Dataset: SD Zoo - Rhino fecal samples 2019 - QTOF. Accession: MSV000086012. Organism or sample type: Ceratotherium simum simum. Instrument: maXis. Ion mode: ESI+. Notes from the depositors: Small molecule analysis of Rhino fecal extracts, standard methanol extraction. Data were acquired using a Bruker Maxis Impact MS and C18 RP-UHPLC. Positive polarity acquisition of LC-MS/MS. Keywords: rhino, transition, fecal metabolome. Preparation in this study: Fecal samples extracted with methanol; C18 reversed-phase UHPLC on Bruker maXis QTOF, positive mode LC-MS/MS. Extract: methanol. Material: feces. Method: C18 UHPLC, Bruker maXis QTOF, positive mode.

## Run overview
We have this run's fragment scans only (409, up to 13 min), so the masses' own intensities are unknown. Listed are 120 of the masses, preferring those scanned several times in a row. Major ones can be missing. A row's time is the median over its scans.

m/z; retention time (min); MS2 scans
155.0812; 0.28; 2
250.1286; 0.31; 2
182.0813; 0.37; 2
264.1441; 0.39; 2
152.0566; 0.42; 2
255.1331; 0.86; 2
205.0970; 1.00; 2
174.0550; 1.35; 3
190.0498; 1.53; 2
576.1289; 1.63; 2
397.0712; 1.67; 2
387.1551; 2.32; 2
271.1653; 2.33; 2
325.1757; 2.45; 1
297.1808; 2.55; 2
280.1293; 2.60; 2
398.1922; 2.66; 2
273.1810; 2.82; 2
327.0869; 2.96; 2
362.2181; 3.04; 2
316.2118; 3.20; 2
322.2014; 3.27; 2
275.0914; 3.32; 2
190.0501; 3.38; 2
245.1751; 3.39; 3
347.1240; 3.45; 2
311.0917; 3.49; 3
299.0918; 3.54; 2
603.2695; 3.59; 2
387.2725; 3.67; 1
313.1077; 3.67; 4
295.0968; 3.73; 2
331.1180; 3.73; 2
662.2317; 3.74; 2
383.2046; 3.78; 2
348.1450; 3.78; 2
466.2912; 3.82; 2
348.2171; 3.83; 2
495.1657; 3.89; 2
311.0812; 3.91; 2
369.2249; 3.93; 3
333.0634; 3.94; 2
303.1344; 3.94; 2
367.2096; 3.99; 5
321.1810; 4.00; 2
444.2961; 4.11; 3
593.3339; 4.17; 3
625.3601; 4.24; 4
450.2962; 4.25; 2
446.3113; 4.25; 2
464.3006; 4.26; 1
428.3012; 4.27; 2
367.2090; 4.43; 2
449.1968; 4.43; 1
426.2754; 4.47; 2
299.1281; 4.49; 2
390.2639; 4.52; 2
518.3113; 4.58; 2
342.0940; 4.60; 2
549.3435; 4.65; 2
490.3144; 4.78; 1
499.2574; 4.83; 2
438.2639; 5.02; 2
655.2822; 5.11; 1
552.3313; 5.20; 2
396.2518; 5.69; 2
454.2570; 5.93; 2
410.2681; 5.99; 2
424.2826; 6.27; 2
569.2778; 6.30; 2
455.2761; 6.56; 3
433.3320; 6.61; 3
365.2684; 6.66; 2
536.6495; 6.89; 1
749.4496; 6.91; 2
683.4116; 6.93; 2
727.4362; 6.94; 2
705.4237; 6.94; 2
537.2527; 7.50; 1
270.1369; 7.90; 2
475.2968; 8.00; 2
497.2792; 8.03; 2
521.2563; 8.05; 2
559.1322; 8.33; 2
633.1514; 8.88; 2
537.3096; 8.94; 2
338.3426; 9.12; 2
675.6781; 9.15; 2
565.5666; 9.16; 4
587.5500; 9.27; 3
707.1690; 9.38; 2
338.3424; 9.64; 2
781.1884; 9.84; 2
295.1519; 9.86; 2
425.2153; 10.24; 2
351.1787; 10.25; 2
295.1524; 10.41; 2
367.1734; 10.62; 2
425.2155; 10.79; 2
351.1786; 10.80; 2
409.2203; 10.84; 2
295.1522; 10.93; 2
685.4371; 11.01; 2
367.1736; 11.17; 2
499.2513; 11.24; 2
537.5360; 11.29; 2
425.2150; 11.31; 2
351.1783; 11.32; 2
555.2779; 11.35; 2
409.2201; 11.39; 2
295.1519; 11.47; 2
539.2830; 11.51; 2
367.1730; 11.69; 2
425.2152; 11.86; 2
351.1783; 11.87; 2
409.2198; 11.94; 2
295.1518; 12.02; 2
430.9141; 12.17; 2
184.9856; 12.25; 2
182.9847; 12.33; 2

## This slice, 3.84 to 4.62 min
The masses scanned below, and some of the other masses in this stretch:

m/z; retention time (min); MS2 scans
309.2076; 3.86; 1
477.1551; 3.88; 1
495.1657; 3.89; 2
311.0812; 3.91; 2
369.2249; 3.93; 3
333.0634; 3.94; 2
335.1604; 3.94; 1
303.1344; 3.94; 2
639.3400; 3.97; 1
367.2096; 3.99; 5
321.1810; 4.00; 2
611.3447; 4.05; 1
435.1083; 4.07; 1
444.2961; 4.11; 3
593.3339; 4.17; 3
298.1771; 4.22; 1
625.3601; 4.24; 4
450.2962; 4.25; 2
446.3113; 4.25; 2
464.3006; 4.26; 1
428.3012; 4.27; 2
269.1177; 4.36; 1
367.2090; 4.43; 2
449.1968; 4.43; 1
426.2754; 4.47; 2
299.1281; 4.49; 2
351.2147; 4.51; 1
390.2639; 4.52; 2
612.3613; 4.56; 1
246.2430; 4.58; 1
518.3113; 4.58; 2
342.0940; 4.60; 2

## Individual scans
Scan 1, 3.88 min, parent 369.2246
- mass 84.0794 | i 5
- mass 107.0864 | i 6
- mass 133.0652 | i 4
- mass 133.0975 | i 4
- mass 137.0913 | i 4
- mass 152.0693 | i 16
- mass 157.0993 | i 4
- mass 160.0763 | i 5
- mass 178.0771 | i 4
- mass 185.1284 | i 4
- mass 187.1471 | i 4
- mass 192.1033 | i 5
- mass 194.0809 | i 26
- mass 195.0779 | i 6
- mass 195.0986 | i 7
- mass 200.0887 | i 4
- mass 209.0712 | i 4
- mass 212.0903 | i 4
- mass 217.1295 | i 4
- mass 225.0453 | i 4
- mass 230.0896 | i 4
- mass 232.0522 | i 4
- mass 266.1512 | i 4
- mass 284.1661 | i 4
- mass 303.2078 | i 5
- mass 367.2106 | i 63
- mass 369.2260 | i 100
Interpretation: Ion formula probably C18H34NaO6+. This scan alone may not settle the call.

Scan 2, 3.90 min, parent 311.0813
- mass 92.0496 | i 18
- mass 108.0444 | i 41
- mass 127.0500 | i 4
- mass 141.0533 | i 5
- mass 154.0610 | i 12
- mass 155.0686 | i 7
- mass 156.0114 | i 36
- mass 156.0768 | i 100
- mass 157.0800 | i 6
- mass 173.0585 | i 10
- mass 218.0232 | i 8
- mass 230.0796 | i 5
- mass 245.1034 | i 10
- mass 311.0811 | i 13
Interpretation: Likely Sulfadimethoxine, COc1cc(NS(=O)(=O)c2ccc(N)cc2)nc(OC)n1 (C12H14N4O4S, [M+H]+). (p = 0.79). Likely class: Benzene and substituted derivatives.
Possible structures for C12H14N4O4S [M+H]+ (probability):
  Sulfadimethoxine, COc1cc(NS(=O)(=O)c2ccc(N)cc2)nc(OC)n1 (79%)
  sulphamoprine, COc1cc(OC)nc(NS(=O)(=O)c2ccc(N)cc2)n1 (9%)
  Sulfadoxine, COc1ncnc(NS(=O)(=O)c2ccc(N)cc2)c1OC (5%)
  other (7%)
Annotated peaks:
  311.0811: C12H15N4O4S+ (precursor)
  245.1034: C12H13N4O2+
  218.0232: C6H8N3O4S+ (*S(=O)(=O)Nc1cc(OC)nc(OC)n1)
  156.0768: C6H10N3O2+ (*Nc1cc(OC)nc(OC)n1)
  156.0114: C6H6NO2S+ (*S(=O)(=O)c1ccc(N)cc1)
  154.0610: C6H8N3O2+ (*Nc1cc(OC)nc(OC)n1)
  108.0444: C6H6NO+
  92.0496: C6H6N+ (*c1ccc(N)cc1)

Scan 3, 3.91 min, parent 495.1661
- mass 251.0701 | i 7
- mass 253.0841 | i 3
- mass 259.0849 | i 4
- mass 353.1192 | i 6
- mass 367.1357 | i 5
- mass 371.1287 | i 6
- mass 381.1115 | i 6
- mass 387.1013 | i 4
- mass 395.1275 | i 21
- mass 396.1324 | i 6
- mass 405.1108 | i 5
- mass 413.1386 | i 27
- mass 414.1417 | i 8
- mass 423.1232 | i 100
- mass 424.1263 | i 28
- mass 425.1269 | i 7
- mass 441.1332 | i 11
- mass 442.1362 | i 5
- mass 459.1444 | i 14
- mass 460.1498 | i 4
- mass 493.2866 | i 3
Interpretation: Ion formula probably C27H27O9+. (p = 0.52).
Annotated peaks:
  459.1444: C27H23O7+
  441.1332: C27H21O6+
  423.1232: C27H19O5+
  413.1386: C26H21O5+
  405.1108: C27H17O4+
  395.1275: C26H19O4+
  381.1115: C25H17O4+
  371.1287: C24H19O4+
  353.1192: C24H17O3+
  251.0701: C16H11O3+

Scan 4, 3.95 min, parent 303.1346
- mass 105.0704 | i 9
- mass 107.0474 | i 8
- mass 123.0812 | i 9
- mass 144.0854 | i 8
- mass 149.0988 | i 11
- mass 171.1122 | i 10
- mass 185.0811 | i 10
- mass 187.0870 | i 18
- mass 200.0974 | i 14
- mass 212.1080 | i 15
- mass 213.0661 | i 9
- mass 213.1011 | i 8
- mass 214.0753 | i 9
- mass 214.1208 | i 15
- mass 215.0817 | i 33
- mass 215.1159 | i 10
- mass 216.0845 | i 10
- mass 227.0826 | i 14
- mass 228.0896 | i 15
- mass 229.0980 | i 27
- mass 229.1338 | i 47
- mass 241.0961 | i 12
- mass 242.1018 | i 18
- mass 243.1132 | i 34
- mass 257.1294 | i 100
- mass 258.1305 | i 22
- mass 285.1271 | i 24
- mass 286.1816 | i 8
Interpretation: Ion C16H19N2O4+, likely [M+H]+ of C16H18N2O4; structure open. This scan alone may not settle the call. (p = 0.91).
Possible structures for C16H18N2O4 [M+H]+ (probability):
  C=CC1=C(C)C(=O)NC1=CC1=C(C)C(CCC(=O)O)C(=O)N1 (13%)
  C=CC1=C(C)C(=CC2=C(C)C(CCC(=O)O)C(=O)N2)NC1=O (12%)
  other (75%)
Annotated peaks:
  257.1294: C15H17N2O2+
  243.1132: C14H15N2O2+
  241.0961: C14H13N2O2+
  229.1338: C14H17N2O+
  229.0980: C13H13N2O2+
  228.0896: C13H12N2O2+•
  227.0826: C13H11N2O2+
  215.0817: C12H11N2O2+
  213.1011: C13H13N2O+
  213.0661: C12H9N2O2+
  212.1080: C14H14NO+
  187.0870: C11H11N2O+
  185.0811: C9H13O4+
  171.1122: C8H15N2O2+
  123.0812: C8H11O+
  105.0704: C8H9+

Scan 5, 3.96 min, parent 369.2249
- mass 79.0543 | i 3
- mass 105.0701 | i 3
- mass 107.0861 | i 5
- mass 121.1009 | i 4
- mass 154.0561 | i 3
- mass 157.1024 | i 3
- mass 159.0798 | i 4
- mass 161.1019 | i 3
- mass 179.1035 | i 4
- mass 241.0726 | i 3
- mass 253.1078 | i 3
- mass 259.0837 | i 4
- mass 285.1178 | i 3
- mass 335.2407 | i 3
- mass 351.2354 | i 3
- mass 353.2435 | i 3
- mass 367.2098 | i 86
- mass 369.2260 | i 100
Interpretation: Ion formula probably C18H34NaO6+. This scan alone may not settle the call.

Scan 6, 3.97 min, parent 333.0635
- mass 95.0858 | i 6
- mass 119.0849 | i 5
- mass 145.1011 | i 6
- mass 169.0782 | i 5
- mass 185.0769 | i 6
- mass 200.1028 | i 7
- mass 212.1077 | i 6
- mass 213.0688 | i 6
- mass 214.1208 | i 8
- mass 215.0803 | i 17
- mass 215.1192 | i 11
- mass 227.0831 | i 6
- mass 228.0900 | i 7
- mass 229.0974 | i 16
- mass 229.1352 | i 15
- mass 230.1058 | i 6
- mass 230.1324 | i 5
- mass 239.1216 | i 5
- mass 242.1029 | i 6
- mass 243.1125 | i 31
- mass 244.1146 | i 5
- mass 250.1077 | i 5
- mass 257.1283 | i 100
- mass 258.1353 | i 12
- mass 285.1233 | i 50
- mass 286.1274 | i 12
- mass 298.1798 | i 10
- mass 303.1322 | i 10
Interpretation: Comes out with scan 2, and the two masses fit one molecule, C12H14N4O4S, as [M+H]+ there and [M+Na]+ here. So this ion is probably C12H14N4NaO4S+.

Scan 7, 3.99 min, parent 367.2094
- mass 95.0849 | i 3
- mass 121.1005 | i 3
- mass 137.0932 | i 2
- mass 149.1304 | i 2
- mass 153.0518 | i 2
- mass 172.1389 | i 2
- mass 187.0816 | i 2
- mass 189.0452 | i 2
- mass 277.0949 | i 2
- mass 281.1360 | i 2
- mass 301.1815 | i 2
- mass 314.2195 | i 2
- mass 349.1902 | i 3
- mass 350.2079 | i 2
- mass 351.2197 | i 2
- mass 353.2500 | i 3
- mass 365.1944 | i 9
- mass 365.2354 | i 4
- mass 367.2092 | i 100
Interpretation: Ion formula probably C18H32NaO6+.

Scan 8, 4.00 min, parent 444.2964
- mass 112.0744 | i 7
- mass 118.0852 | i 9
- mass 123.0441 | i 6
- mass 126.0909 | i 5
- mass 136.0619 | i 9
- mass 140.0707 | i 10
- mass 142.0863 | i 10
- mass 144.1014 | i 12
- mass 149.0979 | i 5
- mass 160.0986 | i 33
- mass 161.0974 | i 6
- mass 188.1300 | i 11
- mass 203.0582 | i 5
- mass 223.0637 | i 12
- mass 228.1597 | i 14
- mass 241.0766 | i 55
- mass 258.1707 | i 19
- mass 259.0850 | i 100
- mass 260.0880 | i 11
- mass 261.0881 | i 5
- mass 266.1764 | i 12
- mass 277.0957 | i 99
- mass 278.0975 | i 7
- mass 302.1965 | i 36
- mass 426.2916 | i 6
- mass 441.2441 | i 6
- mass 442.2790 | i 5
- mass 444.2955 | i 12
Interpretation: Ion formula probably C23H42NO7+. This scan alone may not settle the call. Much of the strong signal is not assigned to this ion.

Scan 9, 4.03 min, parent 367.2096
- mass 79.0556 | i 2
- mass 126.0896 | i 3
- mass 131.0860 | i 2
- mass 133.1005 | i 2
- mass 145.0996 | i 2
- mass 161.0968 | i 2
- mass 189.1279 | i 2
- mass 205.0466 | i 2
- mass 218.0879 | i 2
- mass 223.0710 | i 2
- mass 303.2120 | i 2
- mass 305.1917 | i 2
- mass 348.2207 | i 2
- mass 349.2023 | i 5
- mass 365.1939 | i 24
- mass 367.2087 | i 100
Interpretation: Ion formula probably C18H32NaO6+. This scan alone may not settle the call.

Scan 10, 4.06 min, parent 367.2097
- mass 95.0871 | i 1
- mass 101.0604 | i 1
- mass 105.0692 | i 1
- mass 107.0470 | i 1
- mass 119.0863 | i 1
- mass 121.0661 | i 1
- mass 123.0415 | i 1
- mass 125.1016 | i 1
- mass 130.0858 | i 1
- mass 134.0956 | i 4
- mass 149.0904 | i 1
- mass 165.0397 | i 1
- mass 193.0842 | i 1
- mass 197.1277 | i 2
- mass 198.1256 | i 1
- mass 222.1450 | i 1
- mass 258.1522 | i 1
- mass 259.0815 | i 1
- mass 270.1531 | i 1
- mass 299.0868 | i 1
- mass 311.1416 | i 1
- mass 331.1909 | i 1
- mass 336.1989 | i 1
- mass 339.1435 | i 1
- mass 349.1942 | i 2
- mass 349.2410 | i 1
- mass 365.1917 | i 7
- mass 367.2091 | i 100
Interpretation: Ion formula probably C18H32NaO6+. This scan alone may not settle the call.

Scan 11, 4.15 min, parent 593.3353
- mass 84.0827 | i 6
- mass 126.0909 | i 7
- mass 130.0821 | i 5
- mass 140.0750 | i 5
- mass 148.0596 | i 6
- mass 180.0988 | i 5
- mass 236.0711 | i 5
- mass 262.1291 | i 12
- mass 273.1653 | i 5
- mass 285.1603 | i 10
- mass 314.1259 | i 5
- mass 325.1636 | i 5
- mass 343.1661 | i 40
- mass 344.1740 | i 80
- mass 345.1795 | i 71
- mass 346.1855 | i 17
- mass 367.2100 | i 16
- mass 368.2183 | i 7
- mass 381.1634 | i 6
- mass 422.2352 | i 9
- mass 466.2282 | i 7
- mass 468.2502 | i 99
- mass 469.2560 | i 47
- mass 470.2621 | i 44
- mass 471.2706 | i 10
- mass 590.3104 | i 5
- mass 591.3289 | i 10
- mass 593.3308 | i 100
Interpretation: Ion C33H45N4O6+, likely [M+H]+ of C33H44N4O6; structure open. (p = 0.83).
Possible structures for C33H44N4O6 [M+H]+ (probability):
  CCC1=C(C)C(=O)NC1CC1=NC(=Cc2[nH]c(CC3NC(=O)C(CC)C3C)c(C)c2CCC(=O)O)C(CCC(=O)O)=C1C (in silico) (12%)
  CCC=C(C)C(Cc1[nH]c(C=C2N=C(CC3NC(=O)C(C)=C3CC)C(C)=C2CCC(=O)O)c(CCC(=O)O)c1C)NC=O (4%)
  other (84%)
Annotated peaks:
  593.3308: C33H45N4O6+ (precursor)
  471.2706: C26H37N3O5+•
  470.2621: C26H36N3O5+
  422.2352: C26H32NO4+
  368.2183: C18H30N3O5+
  345.1795: C19H25N2O4+
  344.1740: C22H22N3O+
  343.1661: C19H23N2O4+
  285.1603: C17H21N2O2+
  273.1653: C21H21+
  262.1291: C11H20NO6+
  236.0711: C15H10NO2+
  180.0988: C5H14N3O4+
  148.0596: C5H10NO4+
  126.0909: C7H12NO+

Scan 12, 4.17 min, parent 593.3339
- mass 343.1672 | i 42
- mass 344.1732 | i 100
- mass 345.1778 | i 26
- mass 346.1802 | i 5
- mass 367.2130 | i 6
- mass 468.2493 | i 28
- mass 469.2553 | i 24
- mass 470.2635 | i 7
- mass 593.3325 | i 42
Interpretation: Ion C33H45N4O6+, likely [M+H]+ of C33H44N4O6; structure open. (p = 0.86).
Possible structures for C33H44N4O6 [M+H]+ (probability):
  CCC1=C(C)C(=O)NC1CC1=NC(=Cc2[nH]c(CC3NC(=O)C(CC)C3C)c(C)c2CCC(=O)O)C(CCC(=O)O)=C1C (in silico) (12%)
  CCC=C(C)C(Cc1[nH]c(C=C2N=C(CC3NC(=O)C(C)=C3CC)C(C)=C2CCC(=O)O)c(CCC(=O)O)c1C)NC=O (4%)
  other (84%)
Annotated peaks:
  593.3325: C33H45N4O6+ (precursor)
  470.2635: C26H36N3O5+
  469.2553: C28H37O6+
  468.2493: C26H34N3O5+
  344.1732: C19H24N2O4+•

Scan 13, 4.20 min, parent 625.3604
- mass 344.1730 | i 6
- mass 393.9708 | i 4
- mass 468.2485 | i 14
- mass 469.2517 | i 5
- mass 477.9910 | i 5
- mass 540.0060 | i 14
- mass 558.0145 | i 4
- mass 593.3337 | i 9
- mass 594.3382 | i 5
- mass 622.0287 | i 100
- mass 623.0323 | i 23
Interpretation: The ion is C34H49N4O7+. This scan alone may not settle the call. Much of the strong signal is not assigned to this ion.

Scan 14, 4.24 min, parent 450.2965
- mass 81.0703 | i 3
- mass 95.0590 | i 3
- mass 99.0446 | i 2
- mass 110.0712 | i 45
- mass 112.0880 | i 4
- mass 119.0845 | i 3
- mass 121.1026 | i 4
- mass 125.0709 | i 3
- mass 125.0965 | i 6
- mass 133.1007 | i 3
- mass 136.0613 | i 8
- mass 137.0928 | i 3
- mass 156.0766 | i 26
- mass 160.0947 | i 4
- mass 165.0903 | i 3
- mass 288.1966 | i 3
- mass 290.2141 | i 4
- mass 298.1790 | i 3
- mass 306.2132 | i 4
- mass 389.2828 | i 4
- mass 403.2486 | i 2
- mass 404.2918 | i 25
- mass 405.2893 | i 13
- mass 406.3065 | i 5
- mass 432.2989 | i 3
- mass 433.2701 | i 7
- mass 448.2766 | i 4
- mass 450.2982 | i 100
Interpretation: Ion C24H40N3O5+, likely [M+H]+ of C24H39N3O5; structure open. (p = 0.84).
Annotated peaks:
  450.2982: C24H40N3O5+ (precursor)
  433.2701: C24H37N2O5+
  406.3065: C23H40N3O3+
  404.2918: C23H38N3O3+
  288.1966: C18H26NO2+
  165.0903: C10H13O2+
  156.0766: C6H10N3O2+
  137.0928: C4H13N2O3+
  136.0613: C4H10NO4+
  133.1007: C10H13+
  125.0965: C8H13O+
  125.0709: C6H9N2O+
  119.0845: C9H11+
  110.0712: C5H8N3+
  99.0446: C5H7O2+
  81.0703: C6H9+

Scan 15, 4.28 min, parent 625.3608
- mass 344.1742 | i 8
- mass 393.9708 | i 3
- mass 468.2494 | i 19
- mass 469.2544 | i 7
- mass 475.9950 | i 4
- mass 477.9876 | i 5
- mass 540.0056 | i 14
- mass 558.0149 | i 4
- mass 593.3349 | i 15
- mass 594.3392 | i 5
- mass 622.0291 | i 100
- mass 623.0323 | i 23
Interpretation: Ion formula probably C34H49N4O7+. This scan alone may not settle the call. Much of the strong signal is not assigned to this ion.

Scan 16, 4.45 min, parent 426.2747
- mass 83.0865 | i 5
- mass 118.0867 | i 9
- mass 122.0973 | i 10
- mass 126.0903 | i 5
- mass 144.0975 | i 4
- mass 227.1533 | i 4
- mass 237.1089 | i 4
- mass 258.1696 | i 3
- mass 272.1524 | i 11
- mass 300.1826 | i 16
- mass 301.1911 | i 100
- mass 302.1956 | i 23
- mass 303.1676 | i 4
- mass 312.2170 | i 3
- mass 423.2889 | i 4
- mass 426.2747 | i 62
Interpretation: Ion formula probably C25H36N3O3+. (p = 0.69).
Annotated peaks:
  426.2747: C25H36N3O3+ (precursor)
  301.1911: C18H25N2O2+
  300.1826: C18H24N2O2+•
  272.1524: C16H20N2O2+•
  126.0903: C7H12NO+
  122.0973: C8H12N+
  118.0867: C5H12NO2+
  83.0865: C6H11+

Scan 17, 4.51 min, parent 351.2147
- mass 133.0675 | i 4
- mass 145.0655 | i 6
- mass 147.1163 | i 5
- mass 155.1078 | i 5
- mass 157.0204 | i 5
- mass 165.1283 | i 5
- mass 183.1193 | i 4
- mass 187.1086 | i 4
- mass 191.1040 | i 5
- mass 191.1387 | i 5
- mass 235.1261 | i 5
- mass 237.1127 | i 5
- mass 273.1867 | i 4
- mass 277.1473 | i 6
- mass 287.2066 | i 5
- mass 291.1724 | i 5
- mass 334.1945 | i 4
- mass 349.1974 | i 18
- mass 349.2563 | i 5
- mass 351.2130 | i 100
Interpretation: Low-mass fragments fit 165.1283 C11H17O+, 147.1163 C11H15+.

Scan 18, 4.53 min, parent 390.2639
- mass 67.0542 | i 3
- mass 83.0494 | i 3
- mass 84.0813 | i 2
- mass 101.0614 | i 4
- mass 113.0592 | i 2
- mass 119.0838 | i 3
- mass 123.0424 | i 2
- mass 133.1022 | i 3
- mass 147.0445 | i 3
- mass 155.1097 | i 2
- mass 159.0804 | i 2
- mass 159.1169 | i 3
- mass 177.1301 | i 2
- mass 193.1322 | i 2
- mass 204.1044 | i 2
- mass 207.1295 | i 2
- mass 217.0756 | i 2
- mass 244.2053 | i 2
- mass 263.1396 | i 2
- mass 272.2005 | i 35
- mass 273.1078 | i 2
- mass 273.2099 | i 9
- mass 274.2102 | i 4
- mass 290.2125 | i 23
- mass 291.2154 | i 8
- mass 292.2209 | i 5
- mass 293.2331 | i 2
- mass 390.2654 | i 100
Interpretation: Ion C23H36NO4+, likely [M+H]+ of C23H35NO4; structure open. (p = 0.77).
Annotated peaks:
  390.2654: C23H36NO4+ (precursor)
  290.2125: C18H28NO2+
  273.2099: C18H27NO+•
  272.2005: C18H26NO+
  244.2053: C17H26N+
  159.1169: C12H15+
  159.0804: C11H11O+
  147.0445: C9H7O2+
  113.0592: C6H9O2+
  84.0813: C5H10N+
  83.0494: C5H7O+
  67.0542: C5H7+

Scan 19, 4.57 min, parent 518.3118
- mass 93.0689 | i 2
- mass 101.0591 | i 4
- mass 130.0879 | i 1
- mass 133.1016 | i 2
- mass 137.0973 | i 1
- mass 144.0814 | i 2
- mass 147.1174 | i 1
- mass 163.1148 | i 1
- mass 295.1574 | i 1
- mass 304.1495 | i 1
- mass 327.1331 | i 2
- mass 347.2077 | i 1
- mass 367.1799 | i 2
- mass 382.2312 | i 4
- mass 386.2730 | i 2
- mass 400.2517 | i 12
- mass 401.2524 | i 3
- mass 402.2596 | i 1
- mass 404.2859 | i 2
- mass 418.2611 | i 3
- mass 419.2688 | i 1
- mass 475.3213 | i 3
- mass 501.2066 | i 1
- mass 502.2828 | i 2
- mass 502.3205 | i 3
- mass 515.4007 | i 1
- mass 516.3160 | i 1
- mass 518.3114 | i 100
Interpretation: Low-mass fragments fit 147.1174 C11H15+, 144.0814 C10H10N+, 133.1016 C10H13+.

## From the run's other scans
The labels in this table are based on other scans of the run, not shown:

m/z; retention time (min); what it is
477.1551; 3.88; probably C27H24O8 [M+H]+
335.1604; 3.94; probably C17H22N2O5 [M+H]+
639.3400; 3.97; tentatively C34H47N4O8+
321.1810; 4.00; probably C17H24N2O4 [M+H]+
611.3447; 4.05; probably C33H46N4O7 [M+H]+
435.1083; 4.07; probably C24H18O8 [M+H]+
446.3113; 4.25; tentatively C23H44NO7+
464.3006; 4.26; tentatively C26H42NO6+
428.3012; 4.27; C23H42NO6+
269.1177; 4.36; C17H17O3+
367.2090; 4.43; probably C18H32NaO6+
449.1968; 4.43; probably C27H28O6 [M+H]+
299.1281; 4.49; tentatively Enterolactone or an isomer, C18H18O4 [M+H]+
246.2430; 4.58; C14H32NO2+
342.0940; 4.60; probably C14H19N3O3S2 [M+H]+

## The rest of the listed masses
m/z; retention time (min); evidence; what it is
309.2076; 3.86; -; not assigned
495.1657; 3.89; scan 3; tentatively C27H27O9+
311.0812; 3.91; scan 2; likely Sulfadimethoxine, C12H14N4O4S [M+H]+, often an added standard
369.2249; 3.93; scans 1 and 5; tentatively C18H34NaO6+
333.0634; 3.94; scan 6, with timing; probably [M+Na]+ of the molecule that gives 311.0812 (likely Sulfadimethoxine), often an added standard
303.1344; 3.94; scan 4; probably C16H18N2O4 [M+H]+
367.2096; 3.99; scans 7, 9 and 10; tentatively C18H32NaO6+
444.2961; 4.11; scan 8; tentatively C23H42NO7+ (the spectrum may be mixed)
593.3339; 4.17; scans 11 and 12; probably C33H44N4O6 [M+H]+
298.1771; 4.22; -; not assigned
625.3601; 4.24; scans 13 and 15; probably C34H49N4O7+ (the spectrum may be mixed)
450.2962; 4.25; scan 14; probably C24H39N3O5 [M+H]+
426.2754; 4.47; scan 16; tentatively C25H36N3O3+
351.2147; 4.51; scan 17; not assigned
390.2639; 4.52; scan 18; probably C23H35NO4 [M+H]+
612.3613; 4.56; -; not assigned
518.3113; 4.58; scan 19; not assigned

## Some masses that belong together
- At 3.91 min, 2 masses probably come from one molecule, likely Sulfadimethoxine (C12H14N4O4S), often an added standard: 311.0812 [M+H]+ and 333.0634 [M+Na]+.